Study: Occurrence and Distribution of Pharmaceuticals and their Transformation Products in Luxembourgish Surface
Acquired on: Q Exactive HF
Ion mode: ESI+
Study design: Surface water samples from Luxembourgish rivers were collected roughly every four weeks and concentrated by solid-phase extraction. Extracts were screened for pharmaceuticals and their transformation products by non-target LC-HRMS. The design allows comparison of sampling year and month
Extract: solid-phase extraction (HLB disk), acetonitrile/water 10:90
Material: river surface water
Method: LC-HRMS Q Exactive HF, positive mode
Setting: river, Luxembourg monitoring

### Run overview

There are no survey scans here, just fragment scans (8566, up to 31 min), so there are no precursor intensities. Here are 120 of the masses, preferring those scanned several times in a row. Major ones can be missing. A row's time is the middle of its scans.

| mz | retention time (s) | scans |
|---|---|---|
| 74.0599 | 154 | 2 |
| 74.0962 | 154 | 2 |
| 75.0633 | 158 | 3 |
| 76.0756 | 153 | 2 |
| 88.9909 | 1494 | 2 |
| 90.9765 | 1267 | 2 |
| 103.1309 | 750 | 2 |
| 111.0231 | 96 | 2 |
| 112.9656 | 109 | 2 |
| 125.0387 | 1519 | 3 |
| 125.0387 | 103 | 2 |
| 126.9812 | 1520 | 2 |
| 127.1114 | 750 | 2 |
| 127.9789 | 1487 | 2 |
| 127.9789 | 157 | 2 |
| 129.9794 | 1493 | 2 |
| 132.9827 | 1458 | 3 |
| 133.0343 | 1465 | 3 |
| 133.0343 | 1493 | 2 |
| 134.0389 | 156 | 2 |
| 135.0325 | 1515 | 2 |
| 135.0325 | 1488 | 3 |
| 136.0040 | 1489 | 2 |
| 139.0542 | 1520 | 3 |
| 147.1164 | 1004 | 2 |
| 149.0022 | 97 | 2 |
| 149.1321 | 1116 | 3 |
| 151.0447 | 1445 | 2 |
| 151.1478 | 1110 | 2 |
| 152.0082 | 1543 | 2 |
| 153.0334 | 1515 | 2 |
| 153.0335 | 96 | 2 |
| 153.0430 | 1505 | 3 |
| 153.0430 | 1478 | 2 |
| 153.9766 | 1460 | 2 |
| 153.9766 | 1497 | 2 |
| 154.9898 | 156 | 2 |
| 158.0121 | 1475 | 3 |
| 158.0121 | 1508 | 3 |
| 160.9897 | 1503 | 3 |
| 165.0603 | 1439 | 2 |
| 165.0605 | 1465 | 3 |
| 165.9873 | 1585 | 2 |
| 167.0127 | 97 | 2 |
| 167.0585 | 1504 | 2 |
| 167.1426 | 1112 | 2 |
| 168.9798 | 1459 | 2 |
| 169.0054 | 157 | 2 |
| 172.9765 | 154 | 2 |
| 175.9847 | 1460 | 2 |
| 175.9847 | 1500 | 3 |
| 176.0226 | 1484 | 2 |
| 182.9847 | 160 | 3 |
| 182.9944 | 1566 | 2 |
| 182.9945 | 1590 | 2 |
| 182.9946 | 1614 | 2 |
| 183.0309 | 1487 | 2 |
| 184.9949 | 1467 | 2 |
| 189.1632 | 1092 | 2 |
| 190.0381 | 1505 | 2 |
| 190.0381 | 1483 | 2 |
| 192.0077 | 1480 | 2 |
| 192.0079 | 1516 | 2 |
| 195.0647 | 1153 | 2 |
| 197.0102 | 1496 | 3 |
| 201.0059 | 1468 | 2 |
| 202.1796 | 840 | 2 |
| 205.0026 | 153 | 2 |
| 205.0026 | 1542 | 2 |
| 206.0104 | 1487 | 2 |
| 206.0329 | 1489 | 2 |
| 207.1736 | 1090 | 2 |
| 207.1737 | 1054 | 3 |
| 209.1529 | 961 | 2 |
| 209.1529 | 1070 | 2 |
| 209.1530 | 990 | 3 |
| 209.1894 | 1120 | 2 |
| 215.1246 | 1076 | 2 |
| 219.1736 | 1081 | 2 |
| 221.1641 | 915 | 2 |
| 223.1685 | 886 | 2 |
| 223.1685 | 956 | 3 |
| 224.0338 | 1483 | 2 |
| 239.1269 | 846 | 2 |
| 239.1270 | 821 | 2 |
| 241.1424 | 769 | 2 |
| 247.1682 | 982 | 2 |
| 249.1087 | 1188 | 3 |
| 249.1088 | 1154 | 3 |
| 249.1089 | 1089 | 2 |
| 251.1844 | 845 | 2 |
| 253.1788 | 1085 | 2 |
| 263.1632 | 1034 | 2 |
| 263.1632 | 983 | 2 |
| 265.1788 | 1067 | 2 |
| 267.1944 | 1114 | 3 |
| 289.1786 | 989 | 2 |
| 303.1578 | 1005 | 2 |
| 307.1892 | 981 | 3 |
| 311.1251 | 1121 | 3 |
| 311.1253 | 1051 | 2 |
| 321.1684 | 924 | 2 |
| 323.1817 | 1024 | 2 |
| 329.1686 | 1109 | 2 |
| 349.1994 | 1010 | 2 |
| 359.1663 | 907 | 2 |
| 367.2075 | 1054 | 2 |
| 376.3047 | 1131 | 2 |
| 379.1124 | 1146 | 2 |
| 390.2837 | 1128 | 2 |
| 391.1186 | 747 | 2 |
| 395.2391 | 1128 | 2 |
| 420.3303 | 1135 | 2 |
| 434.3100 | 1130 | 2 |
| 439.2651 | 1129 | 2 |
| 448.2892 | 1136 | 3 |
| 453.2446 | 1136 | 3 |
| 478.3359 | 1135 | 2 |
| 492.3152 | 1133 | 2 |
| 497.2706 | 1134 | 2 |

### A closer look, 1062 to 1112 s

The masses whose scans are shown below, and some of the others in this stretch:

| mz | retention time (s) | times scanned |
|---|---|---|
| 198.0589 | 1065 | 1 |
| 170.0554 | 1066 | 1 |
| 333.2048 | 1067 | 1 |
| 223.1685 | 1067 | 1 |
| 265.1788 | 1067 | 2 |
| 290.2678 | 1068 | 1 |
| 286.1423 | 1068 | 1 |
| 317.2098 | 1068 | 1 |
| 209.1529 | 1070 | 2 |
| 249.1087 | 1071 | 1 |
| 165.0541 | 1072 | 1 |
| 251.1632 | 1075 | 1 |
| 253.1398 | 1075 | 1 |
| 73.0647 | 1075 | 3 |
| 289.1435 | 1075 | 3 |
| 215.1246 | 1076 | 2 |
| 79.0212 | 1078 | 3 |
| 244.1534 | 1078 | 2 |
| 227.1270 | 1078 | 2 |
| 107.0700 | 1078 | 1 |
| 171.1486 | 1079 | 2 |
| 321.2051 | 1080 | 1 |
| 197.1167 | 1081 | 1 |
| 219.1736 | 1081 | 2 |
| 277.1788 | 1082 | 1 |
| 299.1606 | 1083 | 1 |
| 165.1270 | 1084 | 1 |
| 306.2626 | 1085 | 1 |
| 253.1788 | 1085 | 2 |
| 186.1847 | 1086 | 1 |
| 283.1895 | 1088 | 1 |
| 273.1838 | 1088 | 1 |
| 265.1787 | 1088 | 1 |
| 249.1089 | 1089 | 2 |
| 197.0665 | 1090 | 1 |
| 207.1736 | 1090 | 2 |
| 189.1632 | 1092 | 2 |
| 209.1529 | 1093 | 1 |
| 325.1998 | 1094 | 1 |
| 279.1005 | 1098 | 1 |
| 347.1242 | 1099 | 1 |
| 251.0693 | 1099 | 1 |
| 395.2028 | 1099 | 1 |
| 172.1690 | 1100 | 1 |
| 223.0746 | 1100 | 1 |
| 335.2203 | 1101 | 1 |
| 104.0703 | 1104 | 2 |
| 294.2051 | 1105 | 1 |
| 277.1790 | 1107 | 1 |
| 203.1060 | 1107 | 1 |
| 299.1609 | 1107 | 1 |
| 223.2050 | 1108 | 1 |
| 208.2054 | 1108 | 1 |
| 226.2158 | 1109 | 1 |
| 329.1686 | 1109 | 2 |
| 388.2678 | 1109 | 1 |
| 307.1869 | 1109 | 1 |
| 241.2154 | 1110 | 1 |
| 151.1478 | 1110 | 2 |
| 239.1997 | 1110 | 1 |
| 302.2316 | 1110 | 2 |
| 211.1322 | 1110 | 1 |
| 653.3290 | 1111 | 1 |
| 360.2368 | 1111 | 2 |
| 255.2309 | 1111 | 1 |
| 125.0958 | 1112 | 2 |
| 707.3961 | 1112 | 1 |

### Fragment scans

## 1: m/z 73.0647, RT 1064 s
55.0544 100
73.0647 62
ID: Likely formula C4H8O ([M+H]+, ion C4H9O+).
Peak formulas, by exact mass: 73.0647 precursor | 55.0544 C4H7+ (H2O lost)
Structure candidates for C4H8O [M+H]+, most likely first: Butanone, CCC(C)=O (47%) | 2-methylpropanal, CC(C)C=O (11%) | not listed (42%)

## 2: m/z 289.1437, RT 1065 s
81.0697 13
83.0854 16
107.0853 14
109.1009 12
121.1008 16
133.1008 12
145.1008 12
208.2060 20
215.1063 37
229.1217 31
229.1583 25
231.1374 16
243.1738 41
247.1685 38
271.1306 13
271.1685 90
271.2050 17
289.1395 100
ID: Ion formula probably C17H21O4+. This scan alone may not settle the call.
Peak formulas, by exact mass: 231.1374 C15H19O2+ (C2H2O2 lost) | 229.1217 C15H17O2+ (C2H4O2 lost) | 215.1063 C14H15O2+ (C3H6O2 lost) | 145.1008 C11H13+ (C6H8O4 lost) | 133.1008 C10H13+ (C7H8O4 lost) | 121.1008 C9H13+ (C8H8O4 lost) | 109.1009 C8H13+ (C9H8O4 lost) | 107.0853 C8H11+ (C9H10O4 lost) | 83.0854 C6H11+ | 81.0697 C6H9+

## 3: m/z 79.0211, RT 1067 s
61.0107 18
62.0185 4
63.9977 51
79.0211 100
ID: Dimethyl sulfoxide, C[S+](C)[O-]; C2H6OS, [M+H]+. No standard was run.
Peak formulas, by exact mass: 79.0211 precursor | 61.0107 C2H5S+ (H2O lost)
Structure candidates for C2H6OS [M+H]+, most likely first: Dimethyl sulfoxide, C[S+](C)[O-] (90%) | not listed (10%)

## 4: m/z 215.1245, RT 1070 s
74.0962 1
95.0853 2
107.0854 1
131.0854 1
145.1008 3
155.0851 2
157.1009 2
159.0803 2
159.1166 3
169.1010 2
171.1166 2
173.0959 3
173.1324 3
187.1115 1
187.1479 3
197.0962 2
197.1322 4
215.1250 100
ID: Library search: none. Formula: undetermined. Small ions: 74.0962 C4H12N+.

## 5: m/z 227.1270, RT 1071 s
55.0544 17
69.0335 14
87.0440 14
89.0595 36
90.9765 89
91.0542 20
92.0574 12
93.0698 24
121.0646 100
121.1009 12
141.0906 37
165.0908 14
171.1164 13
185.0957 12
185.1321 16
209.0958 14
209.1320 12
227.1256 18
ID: [M+H]+ of C12H18O4; best candidate, uncertain: 2-[2-(2-phenoxyethoxy)ethoxy]ethanol, OCCOCCOCCOc1ccccc1. This scan alone may not settle the call.
Peak formulas, by exact mass: 227.1256 precursor | 165.0908 C10H13O2+ (C2H6O2 lost) | 141.0906 C8H13O2+ (C4H6O2 lost) | 121.1009 C9H13+ (C3H6O4 lost) | 121.0646 C8H9O+ (C4H10O3 lost) | 93.0698 C7H9+ (C5H10O4 lost) | 91.0542 C7H7+ (C5H12O4 lost) | 89.0595 C4H9O2+ (C8H10O2 lost) | 87.0440 C4H7O2+ (C8H12O2 lost) | 69.0335 C4H5O+ (C8H14O3 lost) | 55.0544 C4H7+ (C8H12O4 lost)
Structure candidates for C12H18O4 [M+H]+, most likely first: 2-[2-(2-phenoxyethoxy)ethoxy]ethanol, OCCOCCOCCOc1ccccc1 (57%) | not listed (43%)

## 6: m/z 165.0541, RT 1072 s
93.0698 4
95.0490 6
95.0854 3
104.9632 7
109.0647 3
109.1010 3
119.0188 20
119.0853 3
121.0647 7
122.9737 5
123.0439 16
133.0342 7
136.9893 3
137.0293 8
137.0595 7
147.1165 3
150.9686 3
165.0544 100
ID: Ion formula probably C9H9O3+. This scan alone may not settle the call.

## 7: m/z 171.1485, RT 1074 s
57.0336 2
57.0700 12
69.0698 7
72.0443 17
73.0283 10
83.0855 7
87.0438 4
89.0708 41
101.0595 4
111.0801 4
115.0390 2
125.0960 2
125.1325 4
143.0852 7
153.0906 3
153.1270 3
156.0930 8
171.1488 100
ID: Tentatively 3-Cyclohexyl-1,1-dimethylurea, CN(C)C(=O)NC1CCCCC1 or a related isomer (C9H18N2O, [M+H]+).
Peak formulas, by exact mass: 171.1488 precursor | 125.0960 C8H13O+ (CH6N2 lost) | 111.0801 C7H11O+ (C2H8N2 lost) | 89.0708 C3H9N2O+ (C6H10 lost) | 83.0855 C6H11+ (C3H8N2O lost) | 72.0443 C3H6NO+ (C6H13N lost) | 69.0698 C5H9+ (C4H10N2O lost) | 57.0700 C4H9+ (C5H10N2O lost) | 57.0336 C3H5O+ (C6H14N2 lost)
Structure candidates for C9H18N2O [M+H]+, most likely first: 3-Cyclohexyl-1,1-dimethylurea, CN(C)C(=O)NC1CCCCC1 (32%) | not listed (68%)

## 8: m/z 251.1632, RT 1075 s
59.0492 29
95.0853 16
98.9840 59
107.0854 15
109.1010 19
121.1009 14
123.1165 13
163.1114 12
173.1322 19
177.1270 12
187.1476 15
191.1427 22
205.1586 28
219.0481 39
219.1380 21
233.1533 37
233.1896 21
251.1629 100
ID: Likely formula C15H22O3 ([M+H]+, ion C15H23O3+).
Peak formulas, by exact mass: 251.1629 precursor | 233.1533 C15H21O2+ (H2O lost) | 219.1380 C14H19O2+ (CH4O lost) | 205.1586 C14H21O+ (CH2O2 lost) | 191.1427 C13H19O+ (C2H4O2 lost) | 187.1476 C14H19+ (CH2O2 + H2O lost) | 177.1270 C12H17O+ (C3H6O2 lost) | 173.1322 C13H17+ (C2H6O3 lost) | 163.1114 C11H15O+ (C4H8O2 lost) | 123.1165 C9H15+ (C6H8O3 lost) | 121.1009 C9H13+ (C6H10O3 lost) | 109.1010 C8H13+ (C7H10O3 lost) | 107.0854 C8H11+ (C7H12O3 lost) | 95.0853 C7H11+ (C8H12O3 lost) | 59.0492 C3H7O+ (C12H16O2 lost)
Structure candidates for C15H22O3 [M+H]+, most likely first: Sterpuric acid, CC1=C2CC(C)(C(=O)O)CC2CC2(C)CCC12O (4%) | Paneolilludinic acid, CC1=C2CC(C)(C(=O)O)CC2CC(C)(O)C12CC2 (4%) | CC(C)=C1CCC2(C)CC3OC3(C(=O)O)CCC12 (3%) | Dihydroterrecyclic acid, CC1C(=O)CC2C3CCC(C(=O)O)C12CC3(C)C (3%) | not listed (86%)

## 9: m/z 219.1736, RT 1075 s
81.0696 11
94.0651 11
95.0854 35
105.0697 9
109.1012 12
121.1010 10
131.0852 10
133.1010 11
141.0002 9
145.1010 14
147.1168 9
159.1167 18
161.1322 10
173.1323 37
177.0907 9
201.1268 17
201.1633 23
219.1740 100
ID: Ion formula C15H23O+; adduct and structure open.
Peak formulas, by exact mass: 219.1740 precursor | 201.1633 C15H21+ (H2O lost) | 173.1323 C13H17+ (C2H6O lost) | 161.1322 C12H17+ (C3H6O lost) | 159.1167 C12H15+ (C3H8O lost) | 147.1168 C11H15+ (C4H8O lost) | 145.1010 C11H13+ (C4H10O lost) | 133.1010 C10H13+ (C5H10O lost) | 131.0852 C10H11+ (C5H12O lost) | 121.1010 C9H13+ (C6H10O lost) | 109.1012 C8H13+ (C7H10O lost) | 105.0697 C8H9+ (C7H14O lost) | 95.0854 C7H11+ (C8H12O lost) | 81.0696 C6H9+ (C9H14O lost)

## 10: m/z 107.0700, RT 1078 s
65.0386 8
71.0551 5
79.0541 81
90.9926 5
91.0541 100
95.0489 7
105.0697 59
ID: Ion formula probably C4H11O3+. The call may need more than this one scan.

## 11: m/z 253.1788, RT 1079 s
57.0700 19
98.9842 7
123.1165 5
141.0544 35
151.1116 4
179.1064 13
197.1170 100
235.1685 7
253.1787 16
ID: Ion formula C15H25O3+; adduct and structure open.
Peak formulas, by exact mass: 253.1787 precursor | 235.1685 C15H23O2+ (H2O lost) | 197.1170 C11H17O3+ (C4H8 lost) | 179.1064 C11H15O2+ (C4H10O lost) | 151.1116 C10H15O+ (C5H10O2 lost) | 141.0544 C7H9O3+ (C8H16 lost) | 123.1165 C9H15+ (C6H10O3 lost) | 57.0700 C4H9+ (C11H16O3 lost)

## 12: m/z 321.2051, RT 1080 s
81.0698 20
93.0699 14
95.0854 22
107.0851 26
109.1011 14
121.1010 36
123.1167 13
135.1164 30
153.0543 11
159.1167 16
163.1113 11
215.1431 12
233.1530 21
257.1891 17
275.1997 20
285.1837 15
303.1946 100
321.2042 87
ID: Ion formula C19H29O4+; adduct and structure open.
Peak formulas, by exact mass: 321.2042 precursor | 303.1946 C19H27O3+ (H2O lost) | 285.1837 C19H25O2+ (2 H2O lost) | 275.1997 C18H27O2+ (CH2O2 lost) | 257.1891 C18H25O+ (CH2O2 + H2O lost) | 233.1530 C15H21O2+ (C4H8O2 lost) | 215.1431 C15H19O+ (C4H10O3 lost) | 163.1113 C11H15O+ (C8H14O3 lost) | 159.1167 C12H15+ (C7H14O4 lost) | 153.0543 C8H9O3+ (C11H20O lost) | 135.1164 C10H15+ (C9H14O4 lost) | 123.1167 C9H15+ (C10H14O4 lost) | 121.1010 C9H13+ | 109.1011 C8H13+ | 107.0851 C8H11+ | 95.0854 C7H11+ | 93.0699 C7H9+ | 81.0698 C6H9+

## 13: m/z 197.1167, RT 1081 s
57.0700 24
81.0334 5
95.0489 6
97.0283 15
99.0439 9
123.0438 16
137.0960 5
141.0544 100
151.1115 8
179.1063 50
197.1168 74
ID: Ion formula C11H17O3+; adduct and structure open.
Peak formulas, by exact mass: 197.1168 precursor | 179.1063 C11H15O2+ (H2O lost) | 151.1115 C10H15O+ (CH2O2 lost) | 141.0544 C7H9O3+ (C4H8 lost) | 137.0960 C9H13O+ (C2H4O2 lost) | 123.0438 C7H7O2+ (C4H10O lost) | 99.0439 C5H7O2+ (C6H10O lost) | 97.0283 C5H5O2+ (C6H12O lost) | 95.0489 C6H7O+ (C5H10O2 lost) | 81.0334 C5H5O+ (C6H12O2 lost) | 57.0700 C4H9+ (C7H8O3 lost)

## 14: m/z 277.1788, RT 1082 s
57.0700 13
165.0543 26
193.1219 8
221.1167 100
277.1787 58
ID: Ion formula C17H25O3+; adduct and structure open.
Peak formulas, by exact mass: 277.1787 precursor | 221.1167 C13H17O3+ (C4H8 lost) | 193.1219 C12H17O2+ (C5H8O lost) | 165.0543 C9H9O3+ (C8H16 lost) | 57.0700 C4H9+

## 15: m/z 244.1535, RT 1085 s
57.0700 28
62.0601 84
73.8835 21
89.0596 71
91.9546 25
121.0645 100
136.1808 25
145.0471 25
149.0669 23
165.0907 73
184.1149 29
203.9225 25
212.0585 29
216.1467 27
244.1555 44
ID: Ion formula probably C12H22NO4+.
Peak formulas, by exact mass: 244.1555 precursor | 165.0907 C10H13O2+ | 121.0645 C8H9O+ | 89.0596 C4H9O2+ (C8H13NO2 lost) | 62.0601 C2H8NO+ (C10H14O3 lost) | 57.0700 C4H9+ (C8H13NO4 lost)

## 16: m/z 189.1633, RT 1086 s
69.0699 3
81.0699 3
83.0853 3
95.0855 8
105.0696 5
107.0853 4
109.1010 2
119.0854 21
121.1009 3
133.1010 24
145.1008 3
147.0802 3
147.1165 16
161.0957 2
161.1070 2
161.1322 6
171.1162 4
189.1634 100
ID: Ion formula C14H21+; adduct and structure open.
Peak formulas, by exact mass: 189.1634 precursor | 161.1322 C12H17+ (C2H4 lost) | 147.1165 C11H15+ (C3H6 lost) | 145.1008 C11H13+ (C3H8 lost) | 133.1010 C10H13+ (C4H8 lost) | 121.1009 C9H13+ (C5H8 lost) | 119.0854 C9H11+ (C5H10 lost) | 109.1010 C8H13+ (C6H8 lost) | 107.0853 C8H11+ (C6H10 lost) | 105.0696 C8H9+ (C6H12 lost) | 95.0855 C7H11+ (C7H10 lost) | 83.0853 C6H11+ (C8H10 lost) | 81.0699 C6H9+ (C8H12 lost) | 69.0699 C5H9+ (C9H12 lost)

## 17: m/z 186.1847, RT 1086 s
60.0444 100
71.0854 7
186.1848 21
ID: Likely formula C11H23NO ([M+H]+, ion C11H24NO+).
Peak formulas, by exact mass: 186.1848 precursor | 71.0854 C5H11+ (C6H13NO lost) | 60.0444 C2H6NO+ (C9H18 lost)

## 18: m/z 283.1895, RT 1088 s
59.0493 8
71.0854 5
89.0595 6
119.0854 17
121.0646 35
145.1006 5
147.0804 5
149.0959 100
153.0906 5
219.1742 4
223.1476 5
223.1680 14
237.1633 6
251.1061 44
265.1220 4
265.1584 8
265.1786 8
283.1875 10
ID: Ion formula C16H27O4+; adduct and structure open. This ion alone may not settle the call.
Peak formulas, by exact mass: 283.1875 precursor | 265.1786 C16H25O3+ (H2O lost) | 223.1680 C14H23O2+ (C2H4O2 lost) | 219.1742 C15H23O+ (CH2O2 + H2O lost) | 153.0906 C9H13O2+ (C7H14O2 lost) | 149.0959 C10H13O+ (C6H14O3 lost) | 147.0804 C10H11O+ | 145.1006 C11H13+ | 121.0646 C8H9O+ (C8H18O3 lost) | 119.0854 C9H11+ (C7H16O4 lost) | 71.0854 C5H11+ | 59.0493 C3H7O+

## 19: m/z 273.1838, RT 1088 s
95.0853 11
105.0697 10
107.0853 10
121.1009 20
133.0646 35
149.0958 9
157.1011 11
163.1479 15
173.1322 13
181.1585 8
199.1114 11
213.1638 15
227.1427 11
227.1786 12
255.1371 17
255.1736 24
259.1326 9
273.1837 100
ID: Ion formula probably C18H25O2+.
Peak formulas, by exact mass: 273.1837 precursor | 255.1736 C18H23O+ (H2O lost) | 227.1786 C17H23+ (CH2O2 lost) | 227.1427 C16H19O+ (C2H6O lost) | 213.1638 C16H21+ (C2H4O2 lost) | 199.1114 C14H15O+ (C4H10O lost) | 181.1585 C12H21O+ (C6H4O lost) | 173.1322 C13H17+ (C5H8O2 lost) | 163.1479 C12H19+ (C6H6O2 lost) | 157.1011 C12H13+ (C6H12O2 lost) | 149.0958 C10H13O+ (C8H12O lost) | 133.0646 C9H9O+ (C9H16O lost) | 121.1009 C9H13+ (C9H12O2 lost) | 107.0853 C8H11+ (C10H14O2 lost) | 105.0697 C8H9+ (C10H16O2 lost) | 95.0853 C7H11+ (C11H14O2 lost)

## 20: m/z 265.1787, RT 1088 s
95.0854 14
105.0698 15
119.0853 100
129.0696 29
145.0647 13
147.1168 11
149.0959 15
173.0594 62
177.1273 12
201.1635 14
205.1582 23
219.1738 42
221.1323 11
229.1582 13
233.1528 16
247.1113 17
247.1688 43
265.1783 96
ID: Ion formula C16H25O3+; adduct and structure open.
Peak formulas, by exact mass: 265.1783 precursor | 247.1688 C16H23O2+ (H2O lost) | 233.1528 C15H21O2+ (CH4O lost) | 229.1582 C16H21O+ (2 H2O lost) | 219.1738 C15H23O+ (CH2O2 lost) | 205.1582 C14H21O+ (C2H4O2 lost) | 201.1635 C15H21+ (CH2O2 + H2O lost) | 177.1273 C12H17O+ (C4H8O2 lost) | 149.0959 C10H13O+ (C6H12O2 lost) | 147.1168 C11H15+ (C5H10O3 lost) | 145.0647 C10H9O+ | 129.0696 C10H9+ | 119.0853 C9H11+ (C7H14O3 lost) | 105.0698 C8H9+ (C8H16O3 lost) | 95.0854 C7H11+ (C9H14O3 lost)

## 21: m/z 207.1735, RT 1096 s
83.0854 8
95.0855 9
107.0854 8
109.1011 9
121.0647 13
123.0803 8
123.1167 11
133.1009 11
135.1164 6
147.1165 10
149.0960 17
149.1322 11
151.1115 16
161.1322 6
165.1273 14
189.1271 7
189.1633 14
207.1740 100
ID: Ion formula C14H23O+; adduct and structure open.
Peak formulas, by exact mass: 207.1740 precursor | 189.1633 C14H21+ (H2O lost) | 165.1273 C11H17O+ (C3H6 lost) | 161.1322 C12H17+ (C2H6O lost) | 151.1115 C10H15O+ (C4H8 lost) | 149.1322 C11H17+ (C3H6O lost) | 149.0960 C10H13O+ (C4H10 lost) | 147.1165 C11H15+ (C3H8O lost) | 135.1164 C10H15+ (C4H8O lost) | 133.1009 C10H13+ (C4H10O lost) | 123.1167 C9H15+ (C5H8O lost) | 123.0803 C8H11O+ (C6H12 lost) | 121.0647 C8H9O+ (C6H14 lost) | 109.1011 C8H13+ (C6H10O lost) | 107.0854 C8H11+ (C6H12O lost) | 95.0855 C7H11+ (C7H12O lost) | 83.0854 C6H11+ (C8H12O lost)

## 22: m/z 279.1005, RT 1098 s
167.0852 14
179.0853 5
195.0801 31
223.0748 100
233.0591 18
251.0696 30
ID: Likely formula C18H14O3 ([M+H]+, ion C18H15O3+).
Peak formulas, by exact mass: 251.0696 C16H11O3+ (C2H4 lost) | 233.0591 C16H9O2+ (C2H6O lost) | 223.0748 C15H11O2+ (C3H4O lost) | 195.0801 C14H11O+ (C4H4O2 lost) | 179.0853 C14H11+ (C4H4O3 lost) | 167.0852 C13H11+ (C5H4O3 lost)
Structure candidates for C18H14O3 [M+H]+, most likely first: 2-ethoxy-3-phenylnaphthalene-1,4-dione, CCOC1=C(c2ccccc2)C(=O)c2ccccc2C1=O (34%) | 2-ethoxy-6-phenylnaphthalene-1,4-dione, CCOC1=CC(=O)c2cc(-c3ccccc3)ccc2C1=O (12%) | 2-(4-ethoxyphenyl)naphthalene-1,4-dione, CCOc1ccc(C2=CC(=O)c3ccccc3C2=O)cc1 (5%) | 2-ethoxy-5-phenylnaphthalene-1,4-dione, CCOC1=CC(=O)c2c(cccc2-c2ccccc2)C1=O (3%) | not listed (46%)

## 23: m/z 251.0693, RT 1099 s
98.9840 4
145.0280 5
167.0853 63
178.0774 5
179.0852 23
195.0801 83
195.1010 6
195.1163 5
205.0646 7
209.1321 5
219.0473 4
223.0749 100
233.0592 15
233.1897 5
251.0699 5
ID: Likely formula C16H10O3 ([M+H]+, ion C16H11O3+).
Peak formulas, by exact mass: 251.0699 precursor | 233.0592 C16H9O2+ (H2O lost) | 223.0749 C15H11O2+ (CO lost) | 205.0646 C15H9O+ (CH2O2 lost) | 195.0801 C14H11O+ (C2O2 lost) | 179.0852 C14H11+ (C2O3 lost) | 167.0853 C13H11+ (C3O3 lost) | 145.0280 C9H5O2+ (C7H6O lost)

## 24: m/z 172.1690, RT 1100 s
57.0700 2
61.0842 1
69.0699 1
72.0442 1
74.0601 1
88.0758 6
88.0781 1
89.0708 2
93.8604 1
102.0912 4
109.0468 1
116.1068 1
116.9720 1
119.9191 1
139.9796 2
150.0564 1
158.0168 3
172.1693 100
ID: Likely formula C10H21NO ([M+H]+, ion C10H22NO+).
Peak formulas, by exact mass: 172.1693 precursor | 116.1068 C6H14NO+ (C4H8 lost) | 102.0912 C5H12NO+ (C5H10 lost) | 88.0758 C4H10NO+ (C6H12 lost) | 74.0601 C3H8NO+ (C7H14 lost) | 72.0442 C3H6NO+ (C7H16 lost) | 69.0699 C5H9+ (C5H13NO lost) | 57.0700 C4H9+ (C6H13NO lost)
Structure candidates for C10H21NO [M+H]+, most likely first: Decanamide, CCCCCCCCCC(N)=O (53%) | not listed (47%)

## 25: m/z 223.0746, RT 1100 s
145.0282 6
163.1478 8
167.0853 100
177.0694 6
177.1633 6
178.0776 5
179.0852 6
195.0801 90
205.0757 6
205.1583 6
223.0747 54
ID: Ion formula C15H11O2+; adduct and structure open.
Peak formulas, by exact mass: 223.0747 precursor | 195.0801 C14H11O+ (CO lost) | 179.0852 C14H11+ (CO2 lost) | 177.0694 C14H9+ (CH2O2 lost) | 167.0853 C13H11+ (C2O2 lost) | 145.0282 C9H5O2+ (C6H6 lost)

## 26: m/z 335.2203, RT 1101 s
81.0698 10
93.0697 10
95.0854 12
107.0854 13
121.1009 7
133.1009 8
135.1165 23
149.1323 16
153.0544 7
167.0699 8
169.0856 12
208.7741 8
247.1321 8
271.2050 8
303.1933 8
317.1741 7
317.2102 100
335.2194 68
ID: Ion formula C20H31O4+; adduct and structure open.
Peak formulas, by exact mass: 335.2194 precursor | 317.2102 C20H29O3+ (H2O lost) | 271.2050 C19H27O+ (CH2O2 + H2O lost) | 247.1321 C15H19O3+ (C5H12O lost) | 169.0856 C9H13O3+ (C11H18O lost) | 167.0699 C9H11O3+ (C11H20O lost) | 153.0544 C8H9O3+ (C12H22O lost) | 149.1323 C11H17+ (C9H14O4 lost) | 135.1165 C10H15+ | 133.1009 C10H13+ | 121.1009 C9H13+ | 107.0854 C8H11+ | 95.0854 C7H11+ | 93.0697 C7H9+ | 81.0698 C6H9+

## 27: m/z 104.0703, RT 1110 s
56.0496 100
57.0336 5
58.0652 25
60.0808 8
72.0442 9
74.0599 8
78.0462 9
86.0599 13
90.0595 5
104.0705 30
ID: Ion formula C4H10NO2+; adduct and structure open.
Peak formulas, by exact mass: 104.0705 precursor | 86.0599 C4H8NO+ (H2O lost) | 74.0599 C3H8NO+ (CH2O lost) | 72.0442 C3H6NO+ (CH4O lost) | 60.0808 C3H10N+ (CO2 lost) | 58.0652 C3H8N+ (CH2O2 lost) | 57.0336 C3H5O+ (CH5NO lost) | 56.0496 C3H6N+ (CH4O2 lost)

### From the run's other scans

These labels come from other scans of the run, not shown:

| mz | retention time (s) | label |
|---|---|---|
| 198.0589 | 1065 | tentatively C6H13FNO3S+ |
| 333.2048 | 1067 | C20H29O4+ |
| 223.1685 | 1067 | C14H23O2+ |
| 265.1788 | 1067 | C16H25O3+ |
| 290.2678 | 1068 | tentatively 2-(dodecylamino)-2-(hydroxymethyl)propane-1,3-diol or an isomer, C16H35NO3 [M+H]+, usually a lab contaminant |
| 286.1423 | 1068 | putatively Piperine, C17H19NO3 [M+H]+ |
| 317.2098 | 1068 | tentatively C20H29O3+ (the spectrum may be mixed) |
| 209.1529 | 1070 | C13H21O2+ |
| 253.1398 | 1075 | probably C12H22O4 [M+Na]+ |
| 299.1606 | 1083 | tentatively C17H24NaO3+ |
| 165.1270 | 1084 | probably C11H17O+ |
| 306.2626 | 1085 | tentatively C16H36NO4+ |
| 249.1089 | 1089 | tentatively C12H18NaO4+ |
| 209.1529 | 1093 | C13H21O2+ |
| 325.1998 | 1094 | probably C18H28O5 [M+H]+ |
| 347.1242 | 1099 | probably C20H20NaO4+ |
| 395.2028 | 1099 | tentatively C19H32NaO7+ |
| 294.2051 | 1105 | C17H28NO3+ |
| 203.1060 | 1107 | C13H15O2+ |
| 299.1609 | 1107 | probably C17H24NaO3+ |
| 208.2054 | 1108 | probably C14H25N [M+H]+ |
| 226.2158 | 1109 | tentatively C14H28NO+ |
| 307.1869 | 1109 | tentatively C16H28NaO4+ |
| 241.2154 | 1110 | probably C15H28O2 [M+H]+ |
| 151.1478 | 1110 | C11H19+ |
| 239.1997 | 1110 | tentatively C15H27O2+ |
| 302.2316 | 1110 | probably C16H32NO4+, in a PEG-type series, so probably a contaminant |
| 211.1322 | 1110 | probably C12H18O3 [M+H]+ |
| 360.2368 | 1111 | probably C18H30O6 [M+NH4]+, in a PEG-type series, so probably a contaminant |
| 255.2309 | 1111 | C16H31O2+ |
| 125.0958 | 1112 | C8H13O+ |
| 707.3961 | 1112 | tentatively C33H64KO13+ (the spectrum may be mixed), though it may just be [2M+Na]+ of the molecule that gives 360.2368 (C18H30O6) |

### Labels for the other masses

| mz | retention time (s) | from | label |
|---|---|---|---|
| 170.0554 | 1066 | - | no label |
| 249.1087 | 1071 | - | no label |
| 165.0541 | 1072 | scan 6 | tentatively C9H9O3+ |
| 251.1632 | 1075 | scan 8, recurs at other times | probably C15H22O3 [M+H]+ (perhaps background, or a peak's tail) |
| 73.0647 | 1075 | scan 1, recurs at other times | probably C4H8O [M+H]+ (perhaps background, or a peak's tail) |
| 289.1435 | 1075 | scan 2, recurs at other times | tentatively C17H21O4+ (perhaps background, or a peak's tail) |
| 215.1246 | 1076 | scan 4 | no label |
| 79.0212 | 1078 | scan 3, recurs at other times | Dimethyl sulfoxide, C2H6OS [M+H]+, usually a lab contaminant (perhaps background, or a peak's tail) |
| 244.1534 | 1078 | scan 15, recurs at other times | tentatively C12H22NO4+ (perhaps background, or a peak's tail) |
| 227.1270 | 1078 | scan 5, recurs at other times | tentatively 2-[2-(2-phenoxyethoxy)ethoxy]ethanol, C12H18O4 [M+H]+, usually a lab contaminant (perhaps background, or a peak's tail) |
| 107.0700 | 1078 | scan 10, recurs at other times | tentatively C4H11O3+ (perhaps background, or a peak's tail) |
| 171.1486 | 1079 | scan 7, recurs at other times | tentatively 3-Cyclohexyl-1,1-dimethylurea or an isomer, C9H18N2O [M+H]+ (perhaps background, or a peak's tail) |
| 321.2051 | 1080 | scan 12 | C19H29O4+ |
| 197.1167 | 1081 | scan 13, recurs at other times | C11H17O3+ (perhaps background, or a peak's tail) |
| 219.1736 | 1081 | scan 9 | C15H23O+ |
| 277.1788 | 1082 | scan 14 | C17H25O3+ |
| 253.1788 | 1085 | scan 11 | C15H25O3+ |
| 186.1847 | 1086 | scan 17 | probably C11H23NO [M+H]+ |
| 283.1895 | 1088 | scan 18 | probably C16H27O4+ |
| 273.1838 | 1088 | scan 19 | tentatively C18H25O2+ |
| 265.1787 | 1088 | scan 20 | C16H25O3+ |
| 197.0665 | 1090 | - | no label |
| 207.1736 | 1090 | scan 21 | C14H23O+ |
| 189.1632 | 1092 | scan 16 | C14H21+ |
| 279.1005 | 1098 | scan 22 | probably C18H14O3 [M+H]+ |
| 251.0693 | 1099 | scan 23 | probably C16H10O3 [M+H]+ |
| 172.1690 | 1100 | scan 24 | probably C10H21NO [M+H]+ |
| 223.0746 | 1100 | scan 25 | C15H11O2+ |
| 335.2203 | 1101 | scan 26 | C20H31O4+ |
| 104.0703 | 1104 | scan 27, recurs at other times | C4H10NO2+ (perhaps background, or a peak's tail) |
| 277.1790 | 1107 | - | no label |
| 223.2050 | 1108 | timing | probably [M+H-H2O]+ of the molecule that gives 241.2154 (C15H28O2) |
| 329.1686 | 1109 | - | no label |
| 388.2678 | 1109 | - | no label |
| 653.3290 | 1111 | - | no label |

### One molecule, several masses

- At 1110 s, 2 masses probably come from one molecule, C15H28O2: 241.2154 [M+H]+ and 223.2050 [M+H-H2O]+.